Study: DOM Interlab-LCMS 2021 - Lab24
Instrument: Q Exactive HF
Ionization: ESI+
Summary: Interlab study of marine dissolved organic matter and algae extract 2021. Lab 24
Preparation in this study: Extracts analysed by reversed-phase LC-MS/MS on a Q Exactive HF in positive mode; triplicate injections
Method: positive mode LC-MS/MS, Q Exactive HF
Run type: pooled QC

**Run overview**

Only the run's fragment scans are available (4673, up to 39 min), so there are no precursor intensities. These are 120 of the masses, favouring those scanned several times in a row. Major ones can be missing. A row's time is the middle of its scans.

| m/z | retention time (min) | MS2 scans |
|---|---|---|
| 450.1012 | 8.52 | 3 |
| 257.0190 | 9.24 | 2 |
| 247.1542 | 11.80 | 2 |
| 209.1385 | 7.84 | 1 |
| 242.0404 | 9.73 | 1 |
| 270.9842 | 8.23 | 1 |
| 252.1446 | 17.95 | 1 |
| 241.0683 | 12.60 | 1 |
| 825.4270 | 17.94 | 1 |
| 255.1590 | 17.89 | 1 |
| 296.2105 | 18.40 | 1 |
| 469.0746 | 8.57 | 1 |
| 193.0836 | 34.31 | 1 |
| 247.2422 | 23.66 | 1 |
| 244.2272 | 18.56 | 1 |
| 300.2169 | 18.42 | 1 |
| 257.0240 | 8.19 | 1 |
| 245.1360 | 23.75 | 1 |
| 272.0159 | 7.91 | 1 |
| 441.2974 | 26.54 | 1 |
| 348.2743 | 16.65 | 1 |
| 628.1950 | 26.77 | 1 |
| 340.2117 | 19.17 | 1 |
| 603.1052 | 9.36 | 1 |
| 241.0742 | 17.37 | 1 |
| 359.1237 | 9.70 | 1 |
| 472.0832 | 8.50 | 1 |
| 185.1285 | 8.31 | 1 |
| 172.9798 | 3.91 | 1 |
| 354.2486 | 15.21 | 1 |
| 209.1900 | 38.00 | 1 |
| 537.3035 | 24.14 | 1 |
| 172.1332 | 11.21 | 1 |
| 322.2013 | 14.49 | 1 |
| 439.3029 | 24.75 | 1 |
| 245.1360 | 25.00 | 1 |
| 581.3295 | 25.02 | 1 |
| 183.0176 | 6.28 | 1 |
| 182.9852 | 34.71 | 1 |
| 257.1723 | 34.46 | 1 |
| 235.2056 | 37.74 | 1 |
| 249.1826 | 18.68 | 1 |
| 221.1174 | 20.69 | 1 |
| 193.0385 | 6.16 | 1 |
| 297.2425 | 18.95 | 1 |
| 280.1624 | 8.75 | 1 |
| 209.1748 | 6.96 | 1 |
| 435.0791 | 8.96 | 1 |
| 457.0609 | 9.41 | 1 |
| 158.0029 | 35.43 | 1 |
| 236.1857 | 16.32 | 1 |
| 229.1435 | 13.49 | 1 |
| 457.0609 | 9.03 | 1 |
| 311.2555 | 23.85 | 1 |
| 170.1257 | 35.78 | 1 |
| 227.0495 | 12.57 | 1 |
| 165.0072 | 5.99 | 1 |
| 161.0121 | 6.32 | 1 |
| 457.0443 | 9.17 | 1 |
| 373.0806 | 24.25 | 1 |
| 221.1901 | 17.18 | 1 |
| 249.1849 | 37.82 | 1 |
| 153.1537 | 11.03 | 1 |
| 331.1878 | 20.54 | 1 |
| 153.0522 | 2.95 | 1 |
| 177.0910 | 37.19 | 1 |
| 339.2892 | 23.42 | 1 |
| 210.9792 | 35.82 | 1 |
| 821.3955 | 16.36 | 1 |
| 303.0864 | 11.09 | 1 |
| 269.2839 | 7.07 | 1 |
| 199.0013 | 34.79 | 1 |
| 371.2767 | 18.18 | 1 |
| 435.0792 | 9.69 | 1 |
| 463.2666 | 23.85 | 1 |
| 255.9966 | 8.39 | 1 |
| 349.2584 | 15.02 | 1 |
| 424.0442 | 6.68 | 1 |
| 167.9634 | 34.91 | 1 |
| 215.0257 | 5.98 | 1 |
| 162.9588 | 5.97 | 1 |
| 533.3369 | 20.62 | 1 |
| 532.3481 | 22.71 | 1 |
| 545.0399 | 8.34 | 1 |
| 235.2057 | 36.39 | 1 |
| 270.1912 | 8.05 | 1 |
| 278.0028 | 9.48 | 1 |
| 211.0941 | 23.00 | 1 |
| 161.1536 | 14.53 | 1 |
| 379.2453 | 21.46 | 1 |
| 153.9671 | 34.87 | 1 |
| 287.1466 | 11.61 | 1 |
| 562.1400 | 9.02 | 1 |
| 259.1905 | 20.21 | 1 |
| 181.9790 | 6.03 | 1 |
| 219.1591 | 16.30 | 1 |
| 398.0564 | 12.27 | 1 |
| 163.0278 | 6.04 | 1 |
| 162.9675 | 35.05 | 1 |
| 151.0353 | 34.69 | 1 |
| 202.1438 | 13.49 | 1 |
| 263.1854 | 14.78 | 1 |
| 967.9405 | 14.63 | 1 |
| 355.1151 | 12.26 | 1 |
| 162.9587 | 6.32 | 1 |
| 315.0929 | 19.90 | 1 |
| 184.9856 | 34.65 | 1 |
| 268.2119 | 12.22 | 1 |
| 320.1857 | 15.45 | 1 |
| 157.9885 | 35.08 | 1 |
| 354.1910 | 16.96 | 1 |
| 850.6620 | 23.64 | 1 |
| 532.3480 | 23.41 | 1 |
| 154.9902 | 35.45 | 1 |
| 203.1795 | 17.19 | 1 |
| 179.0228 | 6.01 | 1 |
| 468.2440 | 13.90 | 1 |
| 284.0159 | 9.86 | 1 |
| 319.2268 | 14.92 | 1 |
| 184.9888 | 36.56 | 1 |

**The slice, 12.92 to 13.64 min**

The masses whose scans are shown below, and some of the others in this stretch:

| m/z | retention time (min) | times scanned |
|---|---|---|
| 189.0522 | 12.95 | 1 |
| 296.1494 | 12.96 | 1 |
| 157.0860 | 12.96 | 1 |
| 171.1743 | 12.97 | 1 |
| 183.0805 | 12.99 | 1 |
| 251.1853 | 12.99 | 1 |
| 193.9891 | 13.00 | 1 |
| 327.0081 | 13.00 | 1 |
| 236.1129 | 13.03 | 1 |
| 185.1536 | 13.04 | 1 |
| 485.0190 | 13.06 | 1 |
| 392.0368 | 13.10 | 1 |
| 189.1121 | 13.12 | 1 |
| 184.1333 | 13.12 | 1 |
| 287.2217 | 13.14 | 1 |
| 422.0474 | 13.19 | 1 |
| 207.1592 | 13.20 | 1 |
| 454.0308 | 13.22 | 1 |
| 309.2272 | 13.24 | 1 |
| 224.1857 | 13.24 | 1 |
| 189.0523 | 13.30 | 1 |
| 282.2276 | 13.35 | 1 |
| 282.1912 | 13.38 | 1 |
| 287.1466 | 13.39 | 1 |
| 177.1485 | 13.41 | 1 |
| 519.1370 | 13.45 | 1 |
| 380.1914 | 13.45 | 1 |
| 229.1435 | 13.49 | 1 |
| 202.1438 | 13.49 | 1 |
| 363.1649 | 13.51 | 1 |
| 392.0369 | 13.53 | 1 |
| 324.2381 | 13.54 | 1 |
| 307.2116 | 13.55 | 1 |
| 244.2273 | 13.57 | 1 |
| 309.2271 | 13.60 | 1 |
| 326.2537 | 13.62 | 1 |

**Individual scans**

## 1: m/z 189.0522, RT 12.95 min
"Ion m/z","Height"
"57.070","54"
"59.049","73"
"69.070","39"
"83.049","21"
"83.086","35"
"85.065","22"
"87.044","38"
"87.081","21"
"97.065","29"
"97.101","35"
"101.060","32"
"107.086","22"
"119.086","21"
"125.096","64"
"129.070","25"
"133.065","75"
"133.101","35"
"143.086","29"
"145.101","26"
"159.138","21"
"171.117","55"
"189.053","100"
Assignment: Composition C9H10NaO3+; not identified further. Another ion of the same compound would help confirm this.

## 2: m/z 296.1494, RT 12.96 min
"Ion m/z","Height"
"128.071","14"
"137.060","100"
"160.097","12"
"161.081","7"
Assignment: Composition C15H22NO5+; not identified further. Likely class: Phenols.
Annotated peaks: m/z 128.071 C6H10NO2+; m/z 137.060 C8H9O2+; m/z 160.097 C7H14NO3+; m/z 161.081 C7H13O4+

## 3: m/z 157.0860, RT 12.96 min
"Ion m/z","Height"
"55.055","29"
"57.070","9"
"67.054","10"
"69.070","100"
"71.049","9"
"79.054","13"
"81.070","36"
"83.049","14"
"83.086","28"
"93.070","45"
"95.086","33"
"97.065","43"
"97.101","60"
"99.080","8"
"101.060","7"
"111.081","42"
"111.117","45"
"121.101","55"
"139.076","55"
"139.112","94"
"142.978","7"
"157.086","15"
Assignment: C8H13O3+; most likely C8H12O3 as [M+H]+. No structure assigned.
Annotated peaks: m/z 55.055 C4H7+; m/z 57.070 C4H9+; m/z 67.054 C5H7+ (C3H6O3 lost); m/z 69.070 C5H9+ (C3H4O3 lost); m/z 71.049 C4H7O+ (C4H6O2 lost); m/z 79.054 C6H7+ (C2H6O3 lost); m/z 81.070 C6H9+ (C2H4O3 lost); m/z 83.049 C5H7O+ (C3H6O2 lost); m/z 83.086 C6H11+ (C2H2O3 lost); m/z 93.070 C7H9+ (CH2O2 + H2O lost); m/z 95.086 C7H11+ (CH2O3 lost); m/z 97.065 C6H9O+ (C2H4O2 lost); m/z 99.080 C6H11O+ (C2H2O2 lost); m/z 101.060 C5H9O2+ (C3H4O lost); m/z 111.081 C7H11O+ (CH2O2 lost); m/z 139.076 C8H11O2+ (H2O lost); m/z 157.086 C8H13O3+ (precursor)

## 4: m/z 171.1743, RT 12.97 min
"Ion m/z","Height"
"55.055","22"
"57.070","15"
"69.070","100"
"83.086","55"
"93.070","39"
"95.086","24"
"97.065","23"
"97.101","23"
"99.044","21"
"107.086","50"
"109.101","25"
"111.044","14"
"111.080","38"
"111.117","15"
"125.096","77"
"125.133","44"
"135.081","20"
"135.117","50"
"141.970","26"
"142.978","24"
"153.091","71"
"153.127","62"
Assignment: C11H23O+; most likely C11H22O as [M+H]+. No structure assigned. Some main peaks are unassigned, so the spectrum may be mixed.

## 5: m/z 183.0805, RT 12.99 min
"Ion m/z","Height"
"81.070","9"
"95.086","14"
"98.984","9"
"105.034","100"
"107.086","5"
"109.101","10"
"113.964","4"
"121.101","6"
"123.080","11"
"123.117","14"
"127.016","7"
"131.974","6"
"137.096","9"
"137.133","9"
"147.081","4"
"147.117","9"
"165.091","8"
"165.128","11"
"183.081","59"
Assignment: Tentatively Benzophenone, O=C(c1ccccc1)c1ccccc1 or a related isomer (C13H10O, [M+H]+).
Annotated peaks: m/z 105.034 C7H5O+ (C6H6 lost); m/z 183.081 C13H11O+ (precursor)
Possible structures for C13H10O [M+H]+ (probability): Benzophenone, O=C(c1ccccc1)c1ccccc1 43%; other 57%

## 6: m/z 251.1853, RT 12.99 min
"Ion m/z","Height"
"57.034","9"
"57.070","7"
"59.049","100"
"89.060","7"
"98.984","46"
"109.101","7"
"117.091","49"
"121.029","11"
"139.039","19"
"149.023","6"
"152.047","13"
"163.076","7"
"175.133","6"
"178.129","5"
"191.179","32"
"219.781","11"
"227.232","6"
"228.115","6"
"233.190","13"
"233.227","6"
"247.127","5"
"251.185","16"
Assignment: Tentatively Tetrapropylene glycol, CC(O)COC(C)COC(C)COC(C)CO or a related isomer (C12H26O5, [M+H]+). Likely class: Organooxygen compounds.
Annotated peaks: m/z 57.034 C3H5O+; m/z 57.070 C4H9+; m/z 59.049 C3H7O+; m/z 89.060 C4H9O2+; m/z 109.101 C8H13+; m/z 117.091 C6H13O2+; m/z 175.133 C9H19O3+ (C3H8O2 lost); m/z 251.185 C12H27O5+ (precursor)
Possible structures for C12H26O5 [M+H]+ (probability): Tetrapropylene glycol, CC(O)COC(C)COC(C)COC(C)CO 30%; CC(O)COC(C)COCC(C)OCC(C)O 8%; CC(O)COCC(C)OC(C)COCC(C)O 3%; other 59%

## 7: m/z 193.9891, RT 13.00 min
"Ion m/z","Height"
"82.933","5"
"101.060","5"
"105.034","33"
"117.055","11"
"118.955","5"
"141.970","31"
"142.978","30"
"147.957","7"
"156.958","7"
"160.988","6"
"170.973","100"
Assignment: Likely inorganic or metal-containing ion.

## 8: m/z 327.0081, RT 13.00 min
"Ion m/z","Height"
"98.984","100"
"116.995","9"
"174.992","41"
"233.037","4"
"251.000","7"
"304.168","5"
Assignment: Tentative composition C9H19Cl3O4P+. Likely class: Organic phosphoric acids and derivatives.

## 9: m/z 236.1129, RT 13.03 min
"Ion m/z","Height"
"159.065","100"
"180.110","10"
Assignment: Tentatively triacetin, CC(=O)OCC(COC(C)=O)OC(C)=O or a related isomer (C9H14O6, [M+NH4]+).
Annotated peaks: m/z 159.065 C7H11O4+ (C2H7NO2 lost)
Possible structures for C9H14O6 [M+NH4]+ (probability): triacetin, CC(=O)OCC(COC(C)=O)OC(C)=O 39%; 1,1-diacetyloxypropan-2-yl acetate, CC(=O)OC(C)C(OC(C)=O)OC(C)=O 8%; other 53%

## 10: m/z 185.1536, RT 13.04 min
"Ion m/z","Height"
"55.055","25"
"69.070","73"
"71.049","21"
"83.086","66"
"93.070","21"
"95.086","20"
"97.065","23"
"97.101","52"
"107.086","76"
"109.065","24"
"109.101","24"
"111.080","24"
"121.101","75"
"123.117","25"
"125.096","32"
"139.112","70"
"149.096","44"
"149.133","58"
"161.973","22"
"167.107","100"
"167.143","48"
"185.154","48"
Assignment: Composition C11H21O2+; not identified further.
Annotated peaks: m/z 55.055 C4H7+; m/z 69.070 C5H9+; m/z 71.049 C4H7O+; m/z 83.086 C6H11+; m/z 93.070 C7H9+; m/z 95.086 C7H11+ (C4H10O2 lost); m/z 97.065 C6H9O+ (C5H12O lost); m/z 97.101 C7H13+ (C4H8O2 lost); m/z 107.086 C8H11+; m/z 109.101 C8H13+ (C3H8O2 lost); m/z 111.080 C7H11O+ (C4H10O lost); m/z 121.101 C9H13+; m/z 123.117 C9H15+ (C2H6O2 lost); m/z 125.096 C8H13O+ (C3H8O lost); m/z 139.112 C9H15O+ (C2H6O lost); m/z 149.133 C11H17+ (2 H2O lost); m/z 167.143 C11H19O+ (H2O lost); m/z 185.154 C11H21O2+ (precursor)

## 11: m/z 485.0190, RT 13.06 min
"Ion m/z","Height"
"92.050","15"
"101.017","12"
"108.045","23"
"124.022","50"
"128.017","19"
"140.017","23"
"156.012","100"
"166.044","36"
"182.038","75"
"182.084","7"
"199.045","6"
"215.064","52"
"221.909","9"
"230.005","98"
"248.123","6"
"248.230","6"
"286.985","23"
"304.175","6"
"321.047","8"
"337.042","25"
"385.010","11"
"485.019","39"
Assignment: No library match. No formula scored well. Low-mass fragments fit 108.045 C6H6NO+, 92.050 C6H6N+.

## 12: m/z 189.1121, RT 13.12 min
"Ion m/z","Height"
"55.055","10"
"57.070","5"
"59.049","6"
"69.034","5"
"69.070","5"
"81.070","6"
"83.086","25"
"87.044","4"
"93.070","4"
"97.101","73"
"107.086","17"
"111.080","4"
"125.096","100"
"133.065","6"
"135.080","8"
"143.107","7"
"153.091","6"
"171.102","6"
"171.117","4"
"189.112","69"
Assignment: C9H17O4+; most likely C9H16O4 as [M+H]+. No structure assigned. Likely class: Fatty Acyls.
Annotated peaks: m/z 55.055 C4H7+; m/z 57.070 C4H9+; m/z 59.049 C3H7O+; m/z 69.034 C4H5O+; m/z 69.070 C5H9+; m/z 81.070 C6H9+; m/z 83.086 C6H11+; m/z 87.044 C4H7O2+; m/z 93.070 C7H9+; m/z 97.101 C7H13+ (C2H4O4 lost); m/z 107.086 C8H11+; m/z 111.080 C7H11O+ (C2H6O3 lost); m/z 125.096 C8H13O+ (CH2O2 + H2O lost); m/z 135.080 C9H11O+ (3 H2O lost); m/z 143.107 C8H15O2+ (CH2O2 lost); m/z 153.091 C9H13O2+ (2 H2O lost); m/z 171.102 C9H15O3+ (H2O lost); m/z 189.112 C9H17O4+ (precursor)
Possible structures for C9H16O4 [M+H]+ (probability): Azelaic acid, O=C(O)CCCCCCCC(=O)O 25%; 3-ethylheptanedioic acid, CCC(CCCC(=O)O)CC(=O)O 3%; 3,4-dimethylheptanedioic acid, CC(CCC(=O)O)C(C)CC(=O)O 3%; other 69%

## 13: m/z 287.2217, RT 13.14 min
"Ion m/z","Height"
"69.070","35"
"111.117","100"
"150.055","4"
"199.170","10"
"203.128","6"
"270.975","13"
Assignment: Likely 2,2,4-Trimethyl-1,3-pentadienol diisobutyrate, CC(C)C(=O)OCC(C)(C)C(OC(=O)C(C)C)C(C)C or a close isomer (C16H30O4, [M+H]+). Likely class: Carboxylic acids and derivatives.
Annotated peaks: m/z 69.070 C5H9+; m/z 111.117 C8H15+; m/z 199.170 C12H23O2+ (C4H8O2 lost); m/z 203.128 C10H19O4+ (C6H12 lost)
Possible structures for C16H30O4 [M+H]+ (probability): 2,2,4-Trimethyl-1,3-pentadienol diisobutyrate, CC(C)C(=O)OCC(C)(C)C(OC(=O)C(C)C)C(C)C 45%; other 55%

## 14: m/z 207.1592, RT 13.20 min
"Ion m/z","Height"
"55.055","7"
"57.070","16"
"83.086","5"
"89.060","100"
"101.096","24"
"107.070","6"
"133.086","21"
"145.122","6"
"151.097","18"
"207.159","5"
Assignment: Composition C10H23O4+; not identified further. Likely class: Organooxygen compounds.
Annotated peaks: m/z 55.055 C4H7+; m/z 57.070 C4H9+; m/z 83.086 C6H11+; m/z 89.060 C4H9O2+; m/z 101.096 C6H13O+; m/z 107.070 C4H11O3+; m/z 133.086 C6H13O3+ (C4H10O lost); m/z 145.122 C8H17O2+ (C2H6O2 lost); m/z 151.097 C6H15O4+ (C4H8 lost); m/z 207.159 C10H23O4+ (precursor)

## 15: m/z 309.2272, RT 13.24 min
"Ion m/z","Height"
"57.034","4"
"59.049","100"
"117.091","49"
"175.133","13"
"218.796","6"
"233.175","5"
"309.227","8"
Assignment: C15H33O6+; most likely C15H32O6 as [M+H]+. No structure assigned. Likely class: Organooxygen compounds.
Annotated peaks: m/z 57.034 C3H5O+; m/z 59.049 C3H7O+; m/z 117.091 C6H13O2+; m/z 175.133 C9H19O3+; m/z 233.175 C12H25O4+ (C3H8O2 lost); m/z 309.227 C15H33O6+ (precursor)
Possible structures for C15H32O6 [M+H]+ (probability): PPG (5), CC(O)COC(C)COC(C)COC(C)COC(C)CO 28%; CC(O)COCC(C)OC(C)COCC(C)OC(C)CO 8%; CC(O)COC(C)COCC(C)OCC(C)OCC(C)O 4%; OCCCOCCCOCCCOCCCOCCCO 3%; other 57%

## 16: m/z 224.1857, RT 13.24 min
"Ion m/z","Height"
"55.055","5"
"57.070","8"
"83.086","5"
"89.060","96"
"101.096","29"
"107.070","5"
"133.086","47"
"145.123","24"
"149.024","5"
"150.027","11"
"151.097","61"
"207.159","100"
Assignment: [M+NH4]+ of C10H22O4: Triethylene glycol monobutyl ether, CCCCOCCOCCOCCO. Likely class: Organooxygen compounds.
Annotated peaks: m/z 55.055 C4H7+; m/z 57.070 C4H9+ from *CCCC; m/z 83.086 C6H11+; m/z 89.060 C4H9O2+ from *CCOCCO; m/z 101.096 C6H13O+ from *CCOCCCC; m/z 107.070 C4H11O3+ from *OCCOCCO; m/z 145.123 C8H17O2+ from *CCOCCOCCCC; m/z 151.097 C6H15O4+ from *OCCOCCOCCO; m/z 207.159 C10H23O4+ (NH3 lost)
Possible structures for C10H22O4 [M+NH4]+ (probability): Triethylene glycol monobutyl ether, CCCCOCCOCCOCCO 98%; other 2%

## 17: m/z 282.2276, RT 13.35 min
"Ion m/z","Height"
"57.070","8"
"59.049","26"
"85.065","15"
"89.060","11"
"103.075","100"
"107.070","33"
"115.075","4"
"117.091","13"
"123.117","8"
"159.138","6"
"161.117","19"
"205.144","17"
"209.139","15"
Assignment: C13H32NO5+; most likely C13H28O5 as [M+NH4]+. No structure assigned. Likely class: Organooxygen compounds.
Annotated peaks: m/z 57.070 C4H9+; m/z 59.049 C3H7O+; m/z 85.065 C5H9O+; m/z 89.060 C4H9O2+; m/z 103.075 C5H11O2+; m/z 107.070 C4H11O3+; m/z 115.075 C6H11O2+; m/z 117.091 C6H13O2+; m/z 123.117 C9H15+; m/z 205.144 C10H21O4+; m/z 209.139 C9H21O5+ (C4H11N lost)

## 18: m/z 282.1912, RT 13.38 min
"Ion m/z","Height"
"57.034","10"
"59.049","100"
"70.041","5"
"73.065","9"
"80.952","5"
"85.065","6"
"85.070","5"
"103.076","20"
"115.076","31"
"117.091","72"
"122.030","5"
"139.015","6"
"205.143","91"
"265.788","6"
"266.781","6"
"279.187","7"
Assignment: C12H28NO6+; most likely C12H24O6 as [M+NH4]+. No structure assigned.
Annotated peaks: m/z 57.034 C3H5O+; m/z 59.049 C3H7O+; m/z 73.065 C4H9O+; m/z 85.065 C5H9O+; m/z 103.076 C5H11O2+; m/z 115.076 C6H11O2+; m/z 117.091 C6H13O2+; m/z 205.143 C10H21O4+ (C2H7NO2 lost)

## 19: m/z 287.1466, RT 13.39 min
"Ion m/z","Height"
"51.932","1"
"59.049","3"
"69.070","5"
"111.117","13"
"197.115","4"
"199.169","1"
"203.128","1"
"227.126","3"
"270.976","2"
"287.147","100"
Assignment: Comes out with scan 18, and together they fit one molecule, C12H24O6, as [M+NH4]+ there and [M+Na]+ here. So this ion is probably C12H24NaO6+.
Annotated peaks: m/z 59.049 C3H7O+; m/z 69.070 C5H9+; m/z 111.117 C8H15+; m/z 197.115 C9H18NaO3+ (C3H6O3 lost); m/z 203.128 C10H19O4+ (C2H5NaO2 lost); m/z 227.126 C10H20NaO4+ (C2H4O2 lost); m/z 287.147 C12H24NaO6+ (precursor)

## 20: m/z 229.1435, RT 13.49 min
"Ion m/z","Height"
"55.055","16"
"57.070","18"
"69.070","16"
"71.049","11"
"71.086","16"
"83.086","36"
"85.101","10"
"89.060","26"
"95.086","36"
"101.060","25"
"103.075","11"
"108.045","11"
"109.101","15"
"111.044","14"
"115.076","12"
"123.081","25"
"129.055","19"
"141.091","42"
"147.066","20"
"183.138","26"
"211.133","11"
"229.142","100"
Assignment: C12H21O4+; most likely C12H20O4 as [M+H]+. No structure assigned.
Annotated peaks: m/z 55.055 C4H7+; m/z 57.070 C4H9+; m/z 69.070 C5H9+; m/z 71.049 C4H7O+; m/z 71.086 C5H11+; m/z 83.086 C6H11+; m/z 85.101 C6H13+; m/z 89.060 C4H9O2+; m/z 95.086 C7H11+; m/z 101.060 C5H9O2+; m/z 103.075 C5H11O2+; m/z 109.101 C8H13+; m/z 111.044 C6H7O2+; m/z 115.076 C6H11O2+; m/z 123.081 C8H11O+; m/z 129.055 C6H9O3+; m/z 141.091 C8H13O2+ (C4H8O2 lost); m/z 147.066 C6H11O4+ (C6H10 lost); m/z 183.138 C11H19O2+ (CH2O2 lost); m/z 211.133 C12H19O3+ (H2O lost); m/z 229.142 C12H21O4+ (precursor)

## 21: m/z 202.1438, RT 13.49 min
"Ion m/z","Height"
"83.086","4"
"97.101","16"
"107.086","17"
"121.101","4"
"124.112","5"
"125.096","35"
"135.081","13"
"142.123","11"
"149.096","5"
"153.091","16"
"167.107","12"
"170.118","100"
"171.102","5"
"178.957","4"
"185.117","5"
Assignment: C10H20NO3+; most likely C10H19NO3 as [M+H]+. No structure assigned. Likely class: Fatty Acyls.
Annotated peaks: m/z 83.086 C6H11+; m/z 97.101 C7H13+; m/z 107.086 C8H11+; m/z 121.101 C9H13+; m/z 124.112 C8H14N+ (C2H6O3 lost); m/z 125.096 C8H13O+ (C2H7NO2 lost); m/z 135.081 C9H11O+; m/z 142.123 C8H16NO+ (C2H4O2 lost); m/z 149.096 C10H13O+ (2 H2O + NH3 lost); m/z 153.091 C9H13O2+; m/z 167.107 C10H15O2+ (H2O + NH3 lost); m/z 170.118 C9H16NO2+ (CH4O lost); m/z 171.102 C9H15O3+ (CH5N lost); m/z 185.117 C10H17O3+ (NH3 lost)
Possible structures for C10H19NO3 [M+H]+ (probability): methyl 9-amino-9-oxononanoate, COC(=O)CCCCCCCC(N)=O 42%; 10-amino-10-oxodecanoic acid, NC(=O)CCCCCCCCC(=O)O 3%; 8-amino-3,6-dimethyl-8-oxooctanoic acid, CC(CCC(C)CC(=O)O)CC(N)=O 3%; other 52%

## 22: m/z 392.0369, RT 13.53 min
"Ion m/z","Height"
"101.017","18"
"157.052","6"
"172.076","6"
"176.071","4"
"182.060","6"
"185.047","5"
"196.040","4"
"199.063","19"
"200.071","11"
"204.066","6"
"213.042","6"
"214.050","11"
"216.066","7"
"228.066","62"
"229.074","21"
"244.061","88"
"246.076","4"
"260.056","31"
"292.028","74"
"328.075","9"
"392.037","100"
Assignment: C16H14N3O5S2+; most likely C16H13N3O5S2 as [M+H]+. No structure assigned. Likely class: Benzene and substituted derivatives.
Annotated peaks: m/z 101.017 C3H5N2S+; m/z 172.076 C11H10NO+; m/z 176.071 C10H10NO2+; m/z 204.066 C11H10NO3+; m/z 216.066 C12H10NO3+; m/z 228.066 C13H10NO3+; m/z 229.074 C13H11NO3+•; m/z 244.061 C13H10NO4+; m/z 246.076 C13H12NO4+; m/z 292.028 C13H10NO5S+; m/z 328.075 C16H14N3O3S+ (O2S lost); m/z 392.037 C16H14N3O5S2+ (precursor)

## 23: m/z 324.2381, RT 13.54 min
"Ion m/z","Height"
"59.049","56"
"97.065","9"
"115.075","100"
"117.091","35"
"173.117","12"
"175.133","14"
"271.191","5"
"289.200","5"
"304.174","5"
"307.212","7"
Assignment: C15H34NO6+; most likely C15H30O6 as [M+NH4]+. No structure assigned.
Annotated peaks: m/z 59.049 C3H7O+; m/z 97.065 C6H9O+; m/z 115.075 C6H11O2+; m/z 117.091 C6H13O2+; m/z 173.117 C9H17O3+; m/z 175.133 C9H19O3+; m/z 271.191 C15H27O4+ (2 H2O + NH3 lost); m/z 307.212 C15H31O6+ (NH3 lost)

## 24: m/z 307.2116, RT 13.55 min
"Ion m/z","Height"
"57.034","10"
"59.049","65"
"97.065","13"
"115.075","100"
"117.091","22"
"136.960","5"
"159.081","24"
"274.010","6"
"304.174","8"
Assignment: Appears at about the same time as scan 23, and together they fit one molecule, C15H30O6, as [M+NH4]+ there and [M+H]+ here. That would make the ion C15H31O6+.
Annotated peaks: m/z 57.034 C3H5O+; m/z 59.049 C3H7O+; m/z 97.065 C6H9O+; m/z 115.075 C6H11O2+; m/z 117.091 C6H13O2+; m/z 159.081 C11H11O+

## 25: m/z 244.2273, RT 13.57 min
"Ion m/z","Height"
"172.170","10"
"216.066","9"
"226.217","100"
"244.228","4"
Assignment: C14H30NO2+; most likely C14H29NO2 as [M+H]+. No structure assigned.
Annotated peaks: m/z 172.170 C10H22NO+ (C4H8O lost); m/z 226.217 C14H28NO+ (H2O lost); m/z 244.228 C14H30NO2+ (precursor)

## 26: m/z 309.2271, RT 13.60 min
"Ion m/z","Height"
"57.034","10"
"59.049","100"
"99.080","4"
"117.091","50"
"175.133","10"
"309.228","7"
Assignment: Composition C15H33O6+; not identified further. Likely class: Organooxygen compounds.
Annotated peaks: m/z 57.034 C3H5O+; m/z 59.049 C3H7O+; m/z 99.080 C6H11O+; m/z 117.091 C6H13O2+; m/z 175.133 C9H19O3+; m/z 309.228 C15H33O6+ (precursor)

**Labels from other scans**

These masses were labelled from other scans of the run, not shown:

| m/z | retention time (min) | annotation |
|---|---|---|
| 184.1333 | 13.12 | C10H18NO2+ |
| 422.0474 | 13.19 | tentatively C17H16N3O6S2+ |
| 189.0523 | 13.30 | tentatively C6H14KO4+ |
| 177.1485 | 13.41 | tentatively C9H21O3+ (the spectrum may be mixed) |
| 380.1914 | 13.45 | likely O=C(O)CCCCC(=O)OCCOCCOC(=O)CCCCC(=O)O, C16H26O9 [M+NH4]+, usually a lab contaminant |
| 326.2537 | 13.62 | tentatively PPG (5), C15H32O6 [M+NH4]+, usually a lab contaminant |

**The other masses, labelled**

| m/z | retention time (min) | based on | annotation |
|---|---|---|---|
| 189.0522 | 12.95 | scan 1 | probably C9H10NaO3+ |
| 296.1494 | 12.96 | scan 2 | C15H22NO5+ |
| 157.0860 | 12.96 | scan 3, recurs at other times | probably C8H12O3 [M+H]+ (perhaps background, or a peak's tail) |
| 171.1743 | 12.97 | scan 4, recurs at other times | probably C11H22O [M+H]+ (the spectrum may be mixed) (perhaps background, or a peak's tail) |
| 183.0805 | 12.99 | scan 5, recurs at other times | tentatively Benzophenone or an isomer, C13H10O [M+H]+, usually a lab contaminant (perhaps background, or a peak's tail) |
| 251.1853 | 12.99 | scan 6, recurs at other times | tentatively Tetrapropylene glycol or an isomer, C12H26O5 [M+H]+, usually a lab contaminant (perhaps background, or a peak's tail) |
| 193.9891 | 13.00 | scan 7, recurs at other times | probably an inorganic or metal-containing ion (perhaps background, or a peak's tail) |
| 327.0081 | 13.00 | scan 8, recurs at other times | tentatively C9H19Cl3O4P+ (perhaps background, or a peak's tail) |
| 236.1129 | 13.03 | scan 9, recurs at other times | tentatively triacetin or an isomer, C9H14O6 [M+NH4]+ (perhaps background, or a peak's tail) |
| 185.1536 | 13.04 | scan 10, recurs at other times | C11H21O2+ (perhaps background, or a peak's tail) |
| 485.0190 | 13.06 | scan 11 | unlabelled |
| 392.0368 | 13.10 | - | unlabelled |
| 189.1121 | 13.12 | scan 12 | probably C9H16O4 [M+H]+ |
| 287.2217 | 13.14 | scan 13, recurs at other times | likely 2,2,4-Trimethyl-1,3-pentadienol diisobutyrate or an isomer, C16H30O4 [M+H]+, usually a lab contaminant (perhaps background, or a peak's tail) |
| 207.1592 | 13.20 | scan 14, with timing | probably [M+H]+ of the molecule that gives 224.1857 (Triethylene glycol monobutyl ether), usually a lab contaminant |
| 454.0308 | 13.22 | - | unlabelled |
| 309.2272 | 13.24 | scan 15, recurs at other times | probably C15H32O6 [M+H]+ (perhaps background, or a peak's tail) |
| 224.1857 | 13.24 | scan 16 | Triethylene glycol monobutyl ether, C10H22O4 [M+NH4]+, usually a lab contaminant |
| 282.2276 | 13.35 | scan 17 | probably C13H28O5 [M+NH4]+ |
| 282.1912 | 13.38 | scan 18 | probably C12H24O6 [M+NH4]+ |
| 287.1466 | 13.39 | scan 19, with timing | probably [M+Na]+ of the molecule that gives 282.1912 (C12H24O6) |
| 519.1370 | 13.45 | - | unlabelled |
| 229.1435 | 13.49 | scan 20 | probably C12H20O4 [M+H]+ |
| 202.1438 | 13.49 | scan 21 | probably C10H19NO3 [M+H]+ |
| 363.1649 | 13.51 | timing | probably [M+H]+ of the molecule that gives 380.1914 (likely O=C(O)CCCCC(=O)OCCOCCOC(=O)CCCCC(=O)O), usually a lab contaminant |
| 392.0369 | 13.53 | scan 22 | probably C16H13N3O5S2 [M+H]+ |
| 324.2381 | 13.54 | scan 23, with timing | probably [M+NH4]+ of the molecule that gives 307.2116 (C15H30O6) |
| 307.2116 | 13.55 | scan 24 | probably C15H30O6 [M+H]+ |
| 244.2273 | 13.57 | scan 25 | probably C14H29NO2 [M+H]+ |
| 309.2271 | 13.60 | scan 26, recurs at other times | C15H33O6+ (perhaps background, or a peak's tail) |

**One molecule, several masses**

- At 13.24 min, 2 masses probably come from one molecule, Triethylene glycol monobutyl ether (C10H22O4), usually a lab contaminant: 224.1857 [M+NH4]+ and 207.1592 [M+H]+.
- At 13.38 min, 2 masses probably come from one molecule, C12H24O6: 282.1912 [M+NH4]+ and 287.1466 [M+Na]+.
- At 13.45 min, 2 masses probably come from one molecule, likely O=C(O)CCCCC(=O)OCCOCCOC(=O)CCCCC(=O)O (C16H26O9), usually a lab contaminant: 380.1914 [M+NH4]+ and 363.1649 [M+H]+.
- At 13.55 min, 2 masses probably come from one molecule, C15H30O6: 307.2116 [M+H]+ and 324.2381 [M+NH4]+.